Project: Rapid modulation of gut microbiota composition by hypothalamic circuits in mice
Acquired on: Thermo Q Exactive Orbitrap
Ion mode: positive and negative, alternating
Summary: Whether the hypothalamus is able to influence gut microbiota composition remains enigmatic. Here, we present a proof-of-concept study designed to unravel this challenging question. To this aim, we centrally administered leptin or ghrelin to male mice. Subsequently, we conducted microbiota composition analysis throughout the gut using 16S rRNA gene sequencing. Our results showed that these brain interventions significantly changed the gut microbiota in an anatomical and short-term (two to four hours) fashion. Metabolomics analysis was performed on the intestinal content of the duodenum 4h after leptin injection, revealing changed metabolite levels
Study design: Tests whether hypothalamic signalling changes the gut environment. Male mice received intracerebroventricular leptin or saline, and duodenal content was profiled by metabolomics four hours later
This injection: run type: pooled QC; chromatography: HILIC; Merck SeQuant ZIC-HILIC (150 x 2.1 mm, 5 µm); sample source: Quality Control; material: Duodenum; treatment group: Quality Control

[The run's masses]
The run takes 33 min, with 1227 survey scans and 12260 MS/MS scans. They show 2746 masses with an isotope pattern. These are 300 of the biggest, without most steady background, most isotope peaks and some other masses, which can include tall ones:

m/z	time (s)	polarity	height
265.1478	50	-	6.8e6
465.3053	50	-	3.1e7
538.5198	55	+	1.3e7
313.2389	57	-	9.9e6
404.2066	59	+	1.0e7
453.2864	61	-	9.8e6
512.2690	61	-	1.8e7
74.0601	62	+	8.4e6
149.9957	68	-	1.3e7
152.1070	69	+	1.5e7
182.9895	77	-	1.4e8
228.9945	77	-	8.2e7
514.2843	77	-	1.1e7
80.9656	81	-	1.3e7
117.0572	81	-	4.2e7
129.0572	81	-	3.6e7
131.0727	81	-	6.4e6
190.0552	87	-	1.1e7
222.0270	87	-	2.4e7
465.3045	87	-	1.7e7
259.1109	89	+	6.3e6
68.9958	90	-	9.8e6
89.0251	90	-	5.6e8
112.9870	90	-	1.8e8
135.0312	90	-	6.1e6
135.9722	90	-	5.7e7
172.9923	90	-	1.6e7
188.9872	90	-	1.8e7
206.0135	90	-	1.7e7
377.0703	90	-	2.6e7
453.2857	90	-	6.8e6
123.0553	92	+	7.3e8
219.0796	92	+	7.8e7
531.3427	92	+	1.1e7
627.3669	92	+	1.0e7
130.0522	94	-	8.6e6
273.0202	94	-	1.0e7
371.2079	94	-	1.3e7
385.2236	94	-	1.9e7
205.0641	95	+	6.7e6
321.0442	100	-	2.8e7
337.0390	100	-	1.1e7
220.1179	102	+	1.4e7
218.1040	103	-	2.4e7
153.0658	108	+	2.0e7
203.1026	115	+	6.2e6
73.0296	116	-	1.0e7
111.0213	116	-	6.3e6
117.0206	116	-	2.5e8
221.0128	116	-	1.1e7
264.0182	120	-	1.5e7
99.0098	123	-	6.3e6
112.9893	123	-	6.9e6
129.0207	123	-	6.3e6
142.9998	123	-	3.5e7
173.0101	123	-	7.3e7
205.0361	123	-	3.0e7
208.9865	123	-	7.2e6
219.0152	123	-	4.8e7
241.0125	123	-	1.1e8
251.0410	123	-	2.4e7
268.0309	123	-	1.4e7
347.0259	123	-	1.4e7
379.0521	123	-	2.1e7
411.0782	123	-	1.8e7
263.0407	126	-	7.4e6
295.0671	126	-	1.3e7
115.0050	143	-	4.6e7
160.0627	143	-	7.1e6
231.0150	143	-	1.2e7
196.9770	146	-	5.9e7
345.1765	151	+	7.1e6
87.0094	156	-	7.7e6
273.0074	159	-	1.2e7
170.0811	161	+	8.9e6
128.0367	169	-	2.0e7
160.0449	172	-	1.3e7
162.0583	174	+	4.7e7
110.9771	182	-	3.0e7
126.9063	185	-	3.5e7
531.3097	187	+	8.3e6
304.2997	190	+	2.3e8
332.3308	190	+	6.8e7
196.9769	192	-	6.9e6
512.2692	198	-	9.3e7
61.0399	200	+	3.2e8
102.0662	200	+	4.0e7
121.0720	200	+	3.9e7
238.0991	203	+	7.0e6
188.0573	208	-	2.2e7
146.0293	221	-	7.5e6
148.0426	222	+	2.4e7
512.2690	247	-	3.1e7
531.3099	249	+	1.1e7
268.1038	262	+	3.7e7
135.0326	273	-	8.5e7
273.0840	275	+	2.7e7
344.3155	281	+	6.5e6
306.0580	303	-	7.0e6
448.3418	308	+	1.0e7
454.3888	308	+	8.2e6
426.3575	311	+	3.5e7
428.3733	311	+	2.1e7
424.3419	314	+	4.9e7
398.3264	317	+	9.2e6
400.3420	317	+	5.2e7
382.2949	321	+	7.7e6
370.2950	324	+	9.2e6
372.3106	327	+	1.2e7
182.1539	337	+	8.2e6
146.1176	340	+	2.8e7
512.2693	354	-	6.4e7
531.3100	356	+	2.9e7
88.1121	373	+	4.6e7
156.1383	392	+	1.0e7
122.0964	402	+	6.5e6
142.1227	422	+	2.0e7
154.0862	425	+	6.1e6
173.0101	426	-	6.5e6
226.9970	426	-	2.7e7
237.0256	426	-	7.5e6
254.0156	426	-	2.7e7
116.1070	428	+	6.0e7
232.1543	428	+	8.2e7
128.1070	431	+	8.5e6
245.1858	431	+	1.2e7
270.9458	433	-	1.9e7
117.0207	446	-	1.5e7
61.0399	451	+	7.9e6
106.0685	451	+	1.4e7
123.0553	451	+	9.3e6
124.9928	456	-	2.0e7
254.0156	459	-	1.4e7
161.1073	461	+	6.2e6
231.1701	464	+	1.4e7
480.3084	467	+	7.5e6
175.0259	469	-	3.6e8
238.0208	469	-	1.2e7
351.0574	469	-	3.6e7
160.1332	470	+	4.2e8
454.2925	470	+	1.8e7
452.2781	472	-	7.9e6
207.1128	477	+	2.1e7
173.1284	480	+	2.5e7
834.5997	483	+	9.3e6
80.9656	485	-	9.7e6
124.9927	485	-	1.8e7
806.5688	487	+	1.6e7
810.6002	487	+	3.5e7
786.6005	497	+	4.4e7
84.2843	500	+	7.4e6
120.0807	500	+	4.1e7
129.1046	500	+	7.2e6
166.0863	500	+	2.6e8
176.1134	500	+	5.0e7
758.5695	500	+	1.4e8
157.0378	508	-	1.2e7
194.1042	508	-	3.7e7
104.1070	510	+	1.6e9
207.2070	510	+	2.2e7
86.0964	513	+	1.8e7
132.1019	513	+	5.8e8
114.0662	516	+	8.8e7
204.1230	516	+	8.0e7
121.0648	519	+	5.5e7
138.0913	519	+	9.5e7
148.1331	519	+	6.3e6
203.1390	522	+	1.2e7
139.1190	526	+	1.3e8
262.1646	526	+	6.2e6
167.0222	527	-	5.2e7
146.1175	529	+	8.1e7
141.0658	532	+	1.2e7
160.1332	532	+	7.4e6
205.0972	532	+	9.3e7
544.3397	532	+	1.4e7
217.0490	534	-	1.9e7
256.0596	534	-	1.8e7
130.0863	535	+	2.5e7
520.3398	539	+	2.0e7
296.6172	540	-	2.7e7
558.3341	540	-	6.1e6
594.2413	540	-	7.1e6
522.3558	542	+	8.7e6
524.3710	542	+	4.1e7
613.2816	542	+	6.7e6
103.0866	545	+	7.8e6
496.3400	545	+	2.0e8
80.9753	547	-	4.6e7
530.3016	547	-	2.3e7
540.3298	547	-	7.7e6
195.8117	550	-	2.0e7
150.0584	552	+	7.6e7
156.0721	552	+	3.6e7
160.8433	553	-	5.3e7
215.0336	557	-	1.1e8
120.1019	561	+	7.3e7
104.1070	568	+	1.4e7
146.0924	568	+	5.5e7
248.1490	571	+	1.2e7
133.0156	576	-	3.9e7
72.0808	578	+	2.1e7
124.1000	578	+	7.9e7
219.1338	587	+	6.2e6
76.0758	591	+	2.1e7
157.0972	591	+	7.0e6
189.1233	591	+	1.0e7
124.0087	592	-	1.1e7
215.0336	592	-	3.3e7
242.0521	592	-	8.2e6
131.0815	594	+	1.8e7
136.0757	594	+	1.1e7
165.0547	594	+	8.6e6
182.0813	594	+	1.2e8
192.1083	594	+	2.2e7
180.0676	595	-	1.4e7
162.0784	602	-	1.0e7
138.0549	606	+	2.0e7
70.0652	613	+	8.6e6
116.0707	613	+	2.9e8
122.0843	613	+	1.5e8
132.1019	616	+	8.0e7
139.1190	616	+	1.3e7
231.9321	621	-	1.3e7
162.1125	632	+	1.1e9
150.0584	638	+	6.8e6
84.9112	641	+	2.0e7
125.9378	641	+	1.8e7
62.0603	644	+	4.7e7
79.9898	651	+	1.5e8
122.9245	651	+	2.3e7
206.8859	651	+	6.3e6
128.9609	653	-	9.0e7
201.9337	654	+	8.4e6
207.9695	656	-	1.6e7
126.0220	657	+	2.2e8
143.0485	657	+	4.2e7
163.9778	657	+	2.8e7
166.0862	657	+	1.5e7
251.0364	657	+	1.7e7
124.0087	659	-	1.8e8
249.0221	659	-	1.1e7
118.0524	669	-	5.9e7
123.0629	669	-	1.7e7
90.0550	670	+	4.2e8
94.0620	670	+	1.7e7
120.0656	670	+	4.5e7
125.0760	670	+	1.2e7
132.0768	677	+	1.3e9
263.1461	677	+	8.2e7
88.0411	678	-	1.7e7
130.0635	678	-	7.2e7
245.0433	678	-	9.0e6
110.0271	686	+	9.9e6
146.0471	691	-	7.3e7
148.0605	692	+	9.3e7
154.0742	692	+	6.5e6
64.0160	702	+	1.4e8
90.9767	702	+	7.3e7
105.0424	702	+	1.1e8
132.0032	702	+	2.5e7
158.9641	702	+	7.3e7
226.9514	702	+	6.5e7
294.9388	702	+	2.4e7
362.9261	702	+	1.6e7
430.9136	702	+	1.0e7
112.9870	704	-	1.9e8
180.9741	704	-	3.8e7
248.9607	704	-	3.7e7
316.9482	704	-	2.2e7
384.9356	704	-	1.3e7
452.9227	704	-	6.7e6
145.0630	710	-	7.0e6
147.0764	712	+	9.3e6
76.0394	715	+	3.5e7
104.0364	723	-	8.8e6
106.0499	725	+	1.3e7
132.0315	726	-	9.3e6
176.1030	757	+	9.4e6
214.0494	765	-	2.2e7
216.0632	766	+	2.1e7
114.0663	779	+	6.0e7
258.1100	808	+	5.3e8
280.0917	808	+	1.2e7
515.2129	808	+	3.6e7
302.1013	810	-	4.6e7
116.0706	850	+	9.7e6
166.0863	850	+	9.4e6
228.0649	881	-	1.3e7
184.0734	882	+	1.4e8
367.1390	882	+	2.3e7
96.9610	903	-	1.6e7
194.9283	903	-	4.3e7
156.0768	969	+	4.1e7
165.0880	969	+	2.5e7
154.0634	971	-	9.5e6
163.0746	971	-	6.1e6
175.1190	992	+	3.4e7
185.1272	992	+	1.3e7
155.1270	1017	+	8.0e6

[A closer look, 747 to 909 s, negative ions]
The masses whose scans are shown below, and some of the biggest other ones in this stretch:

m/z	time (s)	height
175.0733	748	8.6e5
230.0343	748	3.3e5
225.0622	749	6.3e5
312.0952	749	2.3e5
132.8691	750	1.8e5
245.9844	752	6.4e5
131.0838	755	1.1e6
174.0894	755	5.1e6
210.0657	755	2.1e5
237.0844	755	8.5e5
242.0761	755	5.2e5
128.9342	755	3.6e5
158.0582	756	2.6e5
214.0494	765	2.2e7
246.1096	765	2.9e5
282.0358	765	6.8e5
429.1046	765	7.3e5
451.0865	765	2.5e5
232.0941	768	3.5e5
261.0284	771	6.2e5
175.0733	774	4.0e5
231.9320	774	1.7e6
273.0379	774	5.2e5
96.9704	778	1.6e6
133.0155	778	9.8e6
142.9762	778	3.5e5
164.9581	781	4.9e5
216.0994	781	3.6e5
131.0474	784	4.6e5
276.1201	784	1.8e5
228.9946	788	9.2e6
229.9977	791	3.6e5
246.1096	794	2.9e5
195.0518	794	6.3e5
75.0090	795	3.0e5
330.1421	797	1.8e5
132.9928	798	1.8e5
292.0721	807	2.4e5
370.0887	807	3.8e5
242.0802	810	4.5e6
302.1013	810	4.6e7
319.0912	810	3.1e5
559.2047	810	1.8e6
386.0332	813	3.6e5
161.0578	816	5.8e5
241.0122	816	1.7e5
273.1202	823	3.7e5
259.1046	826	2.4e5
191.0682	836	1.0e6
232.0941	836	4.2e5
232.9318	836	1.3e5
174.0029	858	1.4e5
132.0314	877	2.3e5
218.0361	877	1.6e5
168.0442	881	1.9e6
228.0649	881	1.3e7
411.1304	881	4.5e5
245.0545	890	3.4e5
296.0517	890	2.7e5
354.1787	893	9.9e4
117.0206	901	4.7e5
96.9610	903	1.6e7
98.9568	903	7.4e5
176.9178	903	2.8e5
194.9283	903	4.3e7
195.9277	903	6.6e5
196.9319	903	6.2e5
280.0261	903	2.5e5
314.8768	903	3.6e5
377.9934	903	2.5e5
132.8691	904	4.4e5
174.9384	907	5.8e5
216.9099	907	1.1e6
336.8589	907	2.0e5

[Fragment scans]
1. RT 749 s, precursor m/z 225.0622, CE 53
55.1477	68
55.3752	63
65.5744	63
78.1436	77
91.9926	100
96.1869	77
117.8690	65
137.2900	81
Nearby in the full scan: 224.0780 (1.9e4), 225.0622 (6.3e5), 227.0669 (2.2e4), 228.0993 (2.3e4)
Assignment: Tentative composition C7H13O8-. Another ion of the same compound would help confirm this. Much of the strong signal is not assigned to this ion.

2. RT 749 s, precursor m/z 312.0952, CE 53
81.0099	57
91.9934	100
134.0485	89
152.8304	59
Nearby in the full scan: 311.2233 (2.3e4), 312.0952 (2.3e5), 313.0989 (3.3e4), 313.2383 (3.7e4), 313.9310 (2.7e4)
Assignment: Tentative composition C11H14N5O6-. A better scan would help confirm this. Much of the strong signal is not assigned to this ion.

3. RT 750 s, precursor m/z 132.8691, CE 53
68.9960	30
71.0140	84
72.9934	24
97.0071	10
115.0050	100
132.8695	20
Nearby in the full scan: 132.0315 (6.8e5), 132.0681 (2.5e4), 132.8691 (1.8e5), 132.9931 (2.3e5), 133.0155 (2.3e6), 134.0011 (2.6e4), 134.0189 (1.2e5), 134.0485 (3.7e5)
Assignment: No confident formula. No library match. The spectrum may be mixed.

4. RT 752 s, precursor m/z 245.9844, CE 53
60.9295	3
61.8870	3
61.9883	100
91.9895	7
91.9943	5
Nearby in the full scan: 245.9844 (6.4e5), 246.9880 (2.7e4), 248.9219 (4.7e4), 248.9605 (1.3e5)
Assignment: Tentative formulas, best first: C4H9NO7PS- 0.54. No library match.

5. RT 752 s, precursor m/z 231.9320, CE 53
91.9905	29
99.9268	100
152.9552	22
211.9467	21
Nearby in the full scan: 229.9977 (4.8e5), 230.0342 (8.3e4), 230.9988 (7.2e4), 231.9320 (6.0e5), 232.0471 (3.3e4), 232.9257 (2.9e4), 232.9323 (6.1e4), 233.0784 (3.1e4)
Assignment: Reads as inorganic or metal-containing ion. Estimated probability 0.65.

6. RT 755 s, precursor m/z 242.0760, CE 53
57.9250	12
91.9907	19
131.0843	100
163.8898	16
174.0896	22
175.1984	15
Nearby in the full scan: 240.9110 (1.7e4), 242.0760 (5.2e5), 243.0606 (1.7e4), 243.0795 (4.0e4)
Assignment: Tentative composition C7H13N3NaO5-. Another ion of the same compound would help confirm this. Much of the strong signal is not assigned to this ion.

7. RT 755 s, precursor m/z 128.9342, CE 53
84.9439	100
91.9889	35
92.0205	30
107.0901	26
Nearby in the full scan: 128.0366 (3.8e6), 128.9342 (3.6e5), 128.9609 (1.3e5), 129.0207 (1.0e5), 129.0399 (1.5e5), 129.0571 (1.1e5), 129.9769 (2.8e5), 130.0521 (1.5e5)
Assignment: Reads as inorganic or metal-containing ion. A better scan would help confirm this. Estimated probability 0.78. The spectrum may be mixed.

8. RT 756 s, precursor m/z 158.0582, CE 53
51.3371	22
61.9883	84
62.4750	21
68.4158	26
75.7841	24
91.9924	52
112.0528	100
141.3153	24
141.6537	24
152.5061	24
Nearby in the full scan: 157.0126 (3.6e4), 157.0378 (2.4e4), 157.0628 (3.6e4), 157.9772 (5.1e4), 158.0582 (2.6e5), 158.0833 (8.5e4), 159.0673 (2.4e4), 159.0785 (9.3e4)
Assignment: Mass differences fit CH2O2 to 112.0528. Tentative composition C3H13NO4P-. Much of the strong signal is not assigned to this ion.

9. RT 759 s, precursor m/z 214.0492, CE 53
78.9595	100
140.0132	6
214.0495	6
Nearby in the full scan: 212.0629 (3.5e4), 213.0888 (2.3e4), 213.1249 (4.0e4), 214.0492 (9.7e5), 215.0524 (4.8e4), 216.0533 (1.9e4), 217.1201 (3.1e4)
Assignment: Likely glycerol-3-phosphoethanolamine, NCCOP(=O)(O)OCC(O)CO (C5H14NO6P, [M-H]-). Estimated probability 0.74.
Structure candidates for C5H14NO6P [M-H]-, most likely first: glycerol-3-phosphoethanolamine, NCCOP(=O)(O)OCC(O)CO, p=0.74 | something else, p=0.26

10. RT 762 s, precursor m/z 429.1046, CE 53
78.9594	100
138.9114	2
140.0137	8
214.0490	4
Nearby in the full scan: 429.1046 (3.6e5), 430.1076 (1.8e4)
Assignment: Comes out with scan 9, and together they fit one molecule, C5H14NO6P, as [M-H]- there and [2M-H]- here. So this ion is probably C10H27N2O12P2-.

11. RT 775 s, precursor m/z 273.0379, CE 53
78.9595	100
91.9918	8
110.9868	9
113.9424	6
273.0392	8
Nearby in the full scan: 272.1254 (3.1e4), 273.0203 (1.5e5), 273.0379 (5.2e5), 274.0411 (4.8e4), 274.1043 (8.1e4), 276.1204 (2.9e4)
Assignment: C7H14O9P-; most likely C7H15O9P as [M-H]-. No structure assigned. Estimated probability 0.99.
Structure candidates for C7H15O9P [M-H]-, most likely first: COP(=O)(O)OC1C(O)C(O)C(O)C(O)C1O, p=0.48 | COP(=O)(O)OC1OC(CO)C(O)C(O)C1O, p=0.09 | COC1C(O)C(O)C(O)C(O)C1OP(=O)(O)O, p=0.04 | something else, p=0.39

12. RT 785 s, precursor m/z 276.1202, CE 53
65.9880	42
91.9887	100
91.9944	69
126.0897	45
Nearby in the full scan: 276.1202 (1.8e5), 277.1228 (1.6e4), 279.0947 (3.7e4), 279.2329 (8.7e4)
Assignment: Tentative composition C10H18N3O6-. A better scan would help confirm this. Much of the strong signal is not assigned to this ion.

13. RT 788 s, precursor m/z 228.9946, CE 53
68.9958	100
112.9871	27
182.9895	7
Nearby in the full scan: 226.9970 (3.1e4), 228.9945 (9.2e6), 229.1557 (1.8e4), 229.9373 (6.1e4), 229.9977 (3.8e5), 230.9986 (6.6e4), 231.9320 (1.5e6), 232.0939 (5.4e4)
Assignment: Fragment formulas: 182.9895 C3HF6O2-, 68.9958 CF3-. Tentative composition C4H3F6O4-. Estimated probability 0.84.

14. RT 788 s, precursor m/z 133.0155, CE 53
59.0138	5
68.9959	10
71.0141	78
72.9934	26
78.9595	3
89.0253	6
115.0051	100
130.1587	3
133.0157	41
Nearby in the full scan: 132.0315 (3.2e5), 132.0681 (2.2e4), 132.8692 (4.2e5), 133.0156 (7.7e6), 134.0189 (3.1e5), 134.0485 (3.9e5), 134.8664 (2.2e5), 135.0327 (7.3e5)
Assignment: Tentative composition C5HN4O-. A better scan would help confirm this.

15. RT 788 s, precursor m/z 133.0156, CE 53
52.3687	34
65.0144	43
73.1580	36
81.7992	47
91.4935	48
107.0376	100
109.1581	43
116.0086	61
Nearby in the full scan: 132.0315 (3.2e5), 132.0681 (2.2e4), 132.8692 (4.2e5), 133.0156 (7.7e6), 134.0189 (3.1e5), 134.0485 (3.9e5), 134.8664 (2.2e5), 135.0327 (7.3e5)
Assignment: Tentative composition C5HN4O-. A better scan would help confirm this. Much of the strong signal is not assigned to this ion.

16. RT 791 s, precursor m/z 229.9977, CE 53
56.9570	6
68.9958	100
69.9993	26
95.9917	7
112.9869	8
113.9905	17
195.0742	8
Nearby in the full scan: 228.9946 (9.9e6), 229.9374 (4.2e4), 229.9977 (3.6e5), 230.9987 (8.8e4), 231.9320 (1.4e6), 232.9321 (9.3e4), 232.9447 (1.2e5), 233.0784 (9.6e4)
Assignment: Tentative composition C4H3F6O4-. The selected precursor is its M+1 isotope peak. Estimated probability 0.81.

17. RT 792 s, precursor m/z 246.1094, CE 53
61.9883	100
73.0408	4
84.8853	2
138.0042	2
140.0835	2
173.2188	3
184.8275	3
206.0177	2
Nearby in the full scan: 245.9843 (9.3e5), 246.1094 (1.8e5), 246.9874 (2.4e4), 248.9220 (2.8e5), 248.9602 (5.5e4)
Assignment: The ion is C9H16N3O5-. Estimated probability 0.98.

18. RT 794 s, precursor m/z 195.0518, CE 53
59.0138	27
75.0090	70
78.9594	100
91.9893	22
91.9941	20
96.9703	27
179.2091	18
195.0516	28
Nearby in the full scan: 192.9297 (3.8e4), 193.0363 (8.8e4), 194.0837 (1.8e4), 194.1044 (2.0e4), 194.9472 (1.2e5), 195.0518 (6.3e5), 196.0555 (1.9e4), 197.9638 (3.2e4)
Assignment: Tentative composition C6H11O7-. A better scan would help confirm this. Much of the strong signal is not assigned to this ion.

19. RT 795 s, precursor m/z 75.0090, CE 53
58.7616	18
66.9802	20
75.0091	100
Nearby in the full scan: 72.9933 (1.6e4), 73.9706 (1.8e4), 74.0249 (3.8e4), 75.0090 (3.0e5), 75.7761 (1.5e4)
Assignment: The ion is C2H3O3-. A better scan would help confirm this.

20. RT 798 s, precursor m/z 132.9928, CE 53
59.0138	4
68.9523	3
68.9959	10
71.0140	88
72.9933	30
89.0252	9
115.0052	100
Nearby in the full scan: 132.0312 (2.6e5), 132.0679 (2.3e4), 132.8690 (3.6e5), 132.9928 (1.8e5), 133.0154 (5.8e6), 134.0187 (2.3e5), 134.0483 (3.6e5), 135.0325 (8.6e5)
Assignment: Fragments with one fitting formula: 71.0140 C3H3O2-. No confident formula. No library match. The spectrum may be mixed.

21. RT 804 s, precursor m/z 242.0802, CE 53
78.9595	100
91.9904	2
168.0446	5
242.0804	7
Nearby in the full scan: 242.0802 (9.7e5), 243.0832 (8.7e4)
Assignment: C7H17NO6P-; most likely C7H18NO6P as [M-H]-. No structure assigned. Estimated probability 1.00. Class: Organic phosphoric acids and derivatives.

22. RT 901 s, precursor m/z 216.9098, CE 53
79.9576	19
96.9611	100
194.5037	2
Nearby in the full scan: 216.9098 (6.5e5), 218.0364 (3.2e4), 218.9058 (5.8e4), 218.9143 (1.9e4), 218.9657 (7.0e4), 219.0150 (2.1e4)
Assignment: Reads as inorganic or metal-containing ion. A better scan would help confirm this. Estimated probability 0.78.

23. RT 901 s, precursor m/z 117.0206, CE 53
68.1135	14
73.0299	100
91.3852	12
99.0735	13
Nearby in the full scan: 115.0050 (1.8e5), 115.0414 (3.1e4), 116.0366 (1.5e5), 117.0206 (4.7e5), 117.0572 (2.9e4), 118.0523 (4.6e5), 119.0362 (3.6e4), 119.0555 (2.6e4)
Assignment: Tentative composition C5HN4-. Another ion of the same compound would help confirm this.

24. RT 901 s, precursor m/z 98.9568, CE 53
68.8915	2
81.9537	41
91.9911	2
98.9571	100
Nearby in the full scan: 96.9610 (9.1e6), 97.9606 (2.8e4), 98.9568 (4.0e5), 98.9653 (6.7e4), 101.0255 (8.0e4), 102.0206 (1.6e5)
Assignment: Reads as inorganic or metal-containing ion. Estimated probability 0.80.

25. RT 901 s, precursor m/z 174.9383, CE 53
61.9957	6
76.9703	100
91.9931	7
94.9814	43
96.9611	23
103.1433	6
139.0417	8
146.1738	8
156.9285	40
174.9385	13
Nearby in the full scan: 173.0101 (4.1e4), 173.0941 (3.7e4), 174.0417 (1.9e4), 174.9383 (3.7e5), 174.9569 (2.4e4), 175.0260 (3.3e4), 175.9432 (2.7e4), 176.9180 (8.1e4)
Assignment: Reads as inorganic or metal-containing ion. Estimated probability 0.80.

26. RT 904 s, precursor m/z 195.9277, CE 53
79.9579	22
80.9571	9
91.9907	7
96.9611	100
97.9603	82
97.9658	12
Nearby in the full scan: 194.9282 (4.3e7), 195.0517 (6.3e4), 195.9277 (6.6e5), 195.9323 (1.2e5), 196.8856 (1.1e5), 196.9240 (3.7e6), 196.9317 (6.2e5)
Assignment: Reads as inorganic or metal-containing ion. Estimated probability 0.80.

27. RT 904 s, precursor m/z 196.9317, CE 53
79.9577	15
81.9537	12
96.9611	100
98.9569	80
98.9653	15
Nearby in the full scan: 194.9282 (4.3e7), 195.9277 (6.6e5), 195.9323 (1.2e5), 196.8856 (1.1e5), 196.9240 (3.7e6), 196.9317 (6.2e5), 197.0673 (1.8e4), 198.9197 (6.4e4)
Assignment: Reads as inorganic or metal-containing ion. Estimated probability 0.80. The spectrum may be mixed.

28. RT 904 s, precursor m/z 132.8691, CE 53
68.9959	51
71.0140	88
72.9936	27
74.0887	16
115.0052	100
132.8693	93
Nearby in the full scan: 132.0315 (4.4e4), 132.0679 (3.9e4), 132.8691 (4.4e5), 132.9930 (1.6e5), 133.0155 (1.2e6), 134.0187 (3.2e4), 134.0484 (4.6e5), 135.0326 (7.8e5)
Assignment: No confident formula. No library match. The spectrum may be mixed.

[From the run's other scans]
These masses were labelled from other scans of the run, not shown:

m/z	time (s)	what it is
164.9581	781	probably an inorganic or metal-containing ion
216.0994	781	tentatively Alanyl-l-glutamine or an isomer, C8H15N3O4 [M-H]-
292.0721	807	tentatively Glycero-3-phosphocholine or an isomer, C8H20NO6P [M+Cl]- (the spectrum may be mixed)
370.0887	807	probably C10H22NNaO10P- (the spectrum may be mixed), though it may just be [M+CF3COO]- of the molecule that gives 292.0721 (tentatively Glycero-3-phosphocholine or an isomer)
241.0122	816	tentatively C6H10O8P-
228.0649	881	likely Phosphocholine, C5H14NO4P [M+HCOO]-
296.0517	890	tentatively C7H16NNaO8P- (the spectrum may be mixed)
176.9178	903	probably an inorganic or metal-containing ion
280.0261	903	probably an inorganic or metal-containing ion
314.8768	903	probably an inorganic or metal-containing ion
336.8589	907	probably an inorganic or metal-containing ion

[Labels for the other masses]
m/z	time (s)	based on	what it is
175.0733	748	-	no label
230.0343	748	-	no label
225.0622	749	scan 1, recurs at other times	tentatively C7H13O8- (the spectrum may be mixed) (perhaps background, or a peak's tail)
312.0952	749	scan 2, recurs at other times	tentatively C11H14N5O6- (the spectrum may be mixed) (perhaps background, or a peak's tail)
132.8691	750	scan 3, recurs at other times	no label (perhaps background, or a peak's tail)
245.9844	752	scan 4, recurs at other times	no label (perhaps background, or a peak's tail)
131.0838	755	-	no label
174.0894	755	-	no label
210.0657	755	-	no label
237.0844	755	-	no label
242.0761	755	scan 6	tentatively C7H13N3NaO5- (the spectrum may be mixed)
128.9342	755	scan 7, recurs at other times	probably an inorganic or metal-containing ion (perhaps background, or a peak's tail)
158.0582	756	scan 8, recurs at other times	tentatively C3H13NO4P- (the spectrum may be mixed) (perhaps background, or a peak's tail)
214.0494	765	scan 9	likely glycerol-3-phosphoethanolamine, C5H14NO6P [M-H]-
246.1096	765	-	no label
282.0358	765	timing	probably [M-H+HCOONa]- of the molecule that gives 214.0494 (likely glycerol-3-phosphoethanolamine)
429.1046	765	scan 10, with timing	probably [2M-H]- of the molecule that gives 214.0494 (likely glycerol-3-phosphoethanolamine)
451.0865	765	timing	probably [2M+Na-2H]- of the molecule that gives 214.0494 (likely glycerol-3-phosphoethanolamine)
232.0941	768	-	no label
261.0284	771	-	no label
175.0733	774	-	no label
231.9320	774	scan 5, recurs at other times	probably an inorganic or metal-containing ion (perhaps background, or a peak's tail)
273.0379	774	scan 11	probably C7H15O9P [M-H]-
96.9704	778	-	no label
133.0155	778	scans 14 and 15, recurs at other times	tentatively C5HN4O- (perhaps background, or a peak's tail)
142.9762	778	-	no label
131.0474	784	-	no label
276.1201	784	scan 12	tentatively C10H18N3O6- (the spectrum may be mixed)
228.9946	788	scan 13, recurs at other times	tentatively C4H3F6O4- (perhaps background, or a peak's tail)
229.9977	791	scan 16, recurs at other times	perhaps an isotope peak of C4H3F6O4- (perhaps background, or a peak's tail)
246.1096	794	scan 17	C9H16N3O5-
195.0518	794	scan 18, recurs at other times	tentatively C6H11O7- (the spectrum may be mixed) (perhaps background, or a peak's tail)
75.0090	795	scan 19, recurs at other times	probably C2H3O3- (perhaps background, or a peak's tail)
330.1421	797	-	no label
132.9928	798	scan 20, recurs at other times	no label (perhaps background, or a peak's tail)
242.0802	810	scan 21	probably C7H18NO6P [M-H]-
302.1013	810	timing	probably [M+HCOO]- of the molecule that gives 292.0721 (tentatively Glycero-3-phosphocholine or an isomer)
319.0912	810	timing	probably [M+NO3]- of the molecule that gives 292.0721 (tentatively Glycero-3-phosphocholine or an isomer)
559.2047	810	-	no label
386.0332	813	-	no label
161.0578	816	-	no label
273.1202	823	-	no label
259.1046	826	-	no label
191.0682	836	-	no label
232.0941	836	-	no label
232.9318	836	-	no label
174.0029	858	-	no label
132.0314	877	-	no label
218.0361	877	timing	probably [M+Cl]- of the molecule that gives 228.0649 (likely Phosphocholine)
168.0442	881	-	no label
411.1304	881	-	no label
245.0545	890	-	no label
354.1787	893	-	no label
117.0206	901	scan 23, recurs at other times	tentatively C5HN4- (perhaps background, or a peak's tail)
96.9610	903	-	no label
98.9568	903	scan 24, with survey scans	probably an isotope peak of 96.9610
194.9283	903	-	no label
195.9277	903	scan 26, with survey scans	probably an isotope peak of 194.9283
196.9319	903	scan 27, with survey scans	probably an isotope peak of 194.9283
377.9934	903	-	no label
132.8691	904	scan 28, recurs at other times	no label (perhaps background, or a peak's tail)
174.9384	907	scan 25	probably an inorganic or metal-containing ion
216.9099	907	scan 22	probably an inorganic or metal-containing ion

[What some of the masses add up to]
- At 765 s, 4 masses probably come from one molecule, likely glycerol-3-phosphoethanolamine (C5H14NO6P): 214.0494 [M-H]-, 282.0358 [M-H+HCOONa]-, 429.1046 [2M-H]- and 451.0865 [2M+Na-2H]-.
- At 807 s, 3 masses probably come from one molecule, tentatively Glycero-3-phosphocholine or an isomer (C8H20NO6P): 292.0721 [M+Cl]-, 302.1013 [M+HCOO]- and 319.0912 [M+NO3]-.
- At 881 s, 2 masses probably come from one molecule, likely Phosphocholine (C5H14NO4P): 228.0649 [M+HCOO]- and 218.0361 [M+Cl]-.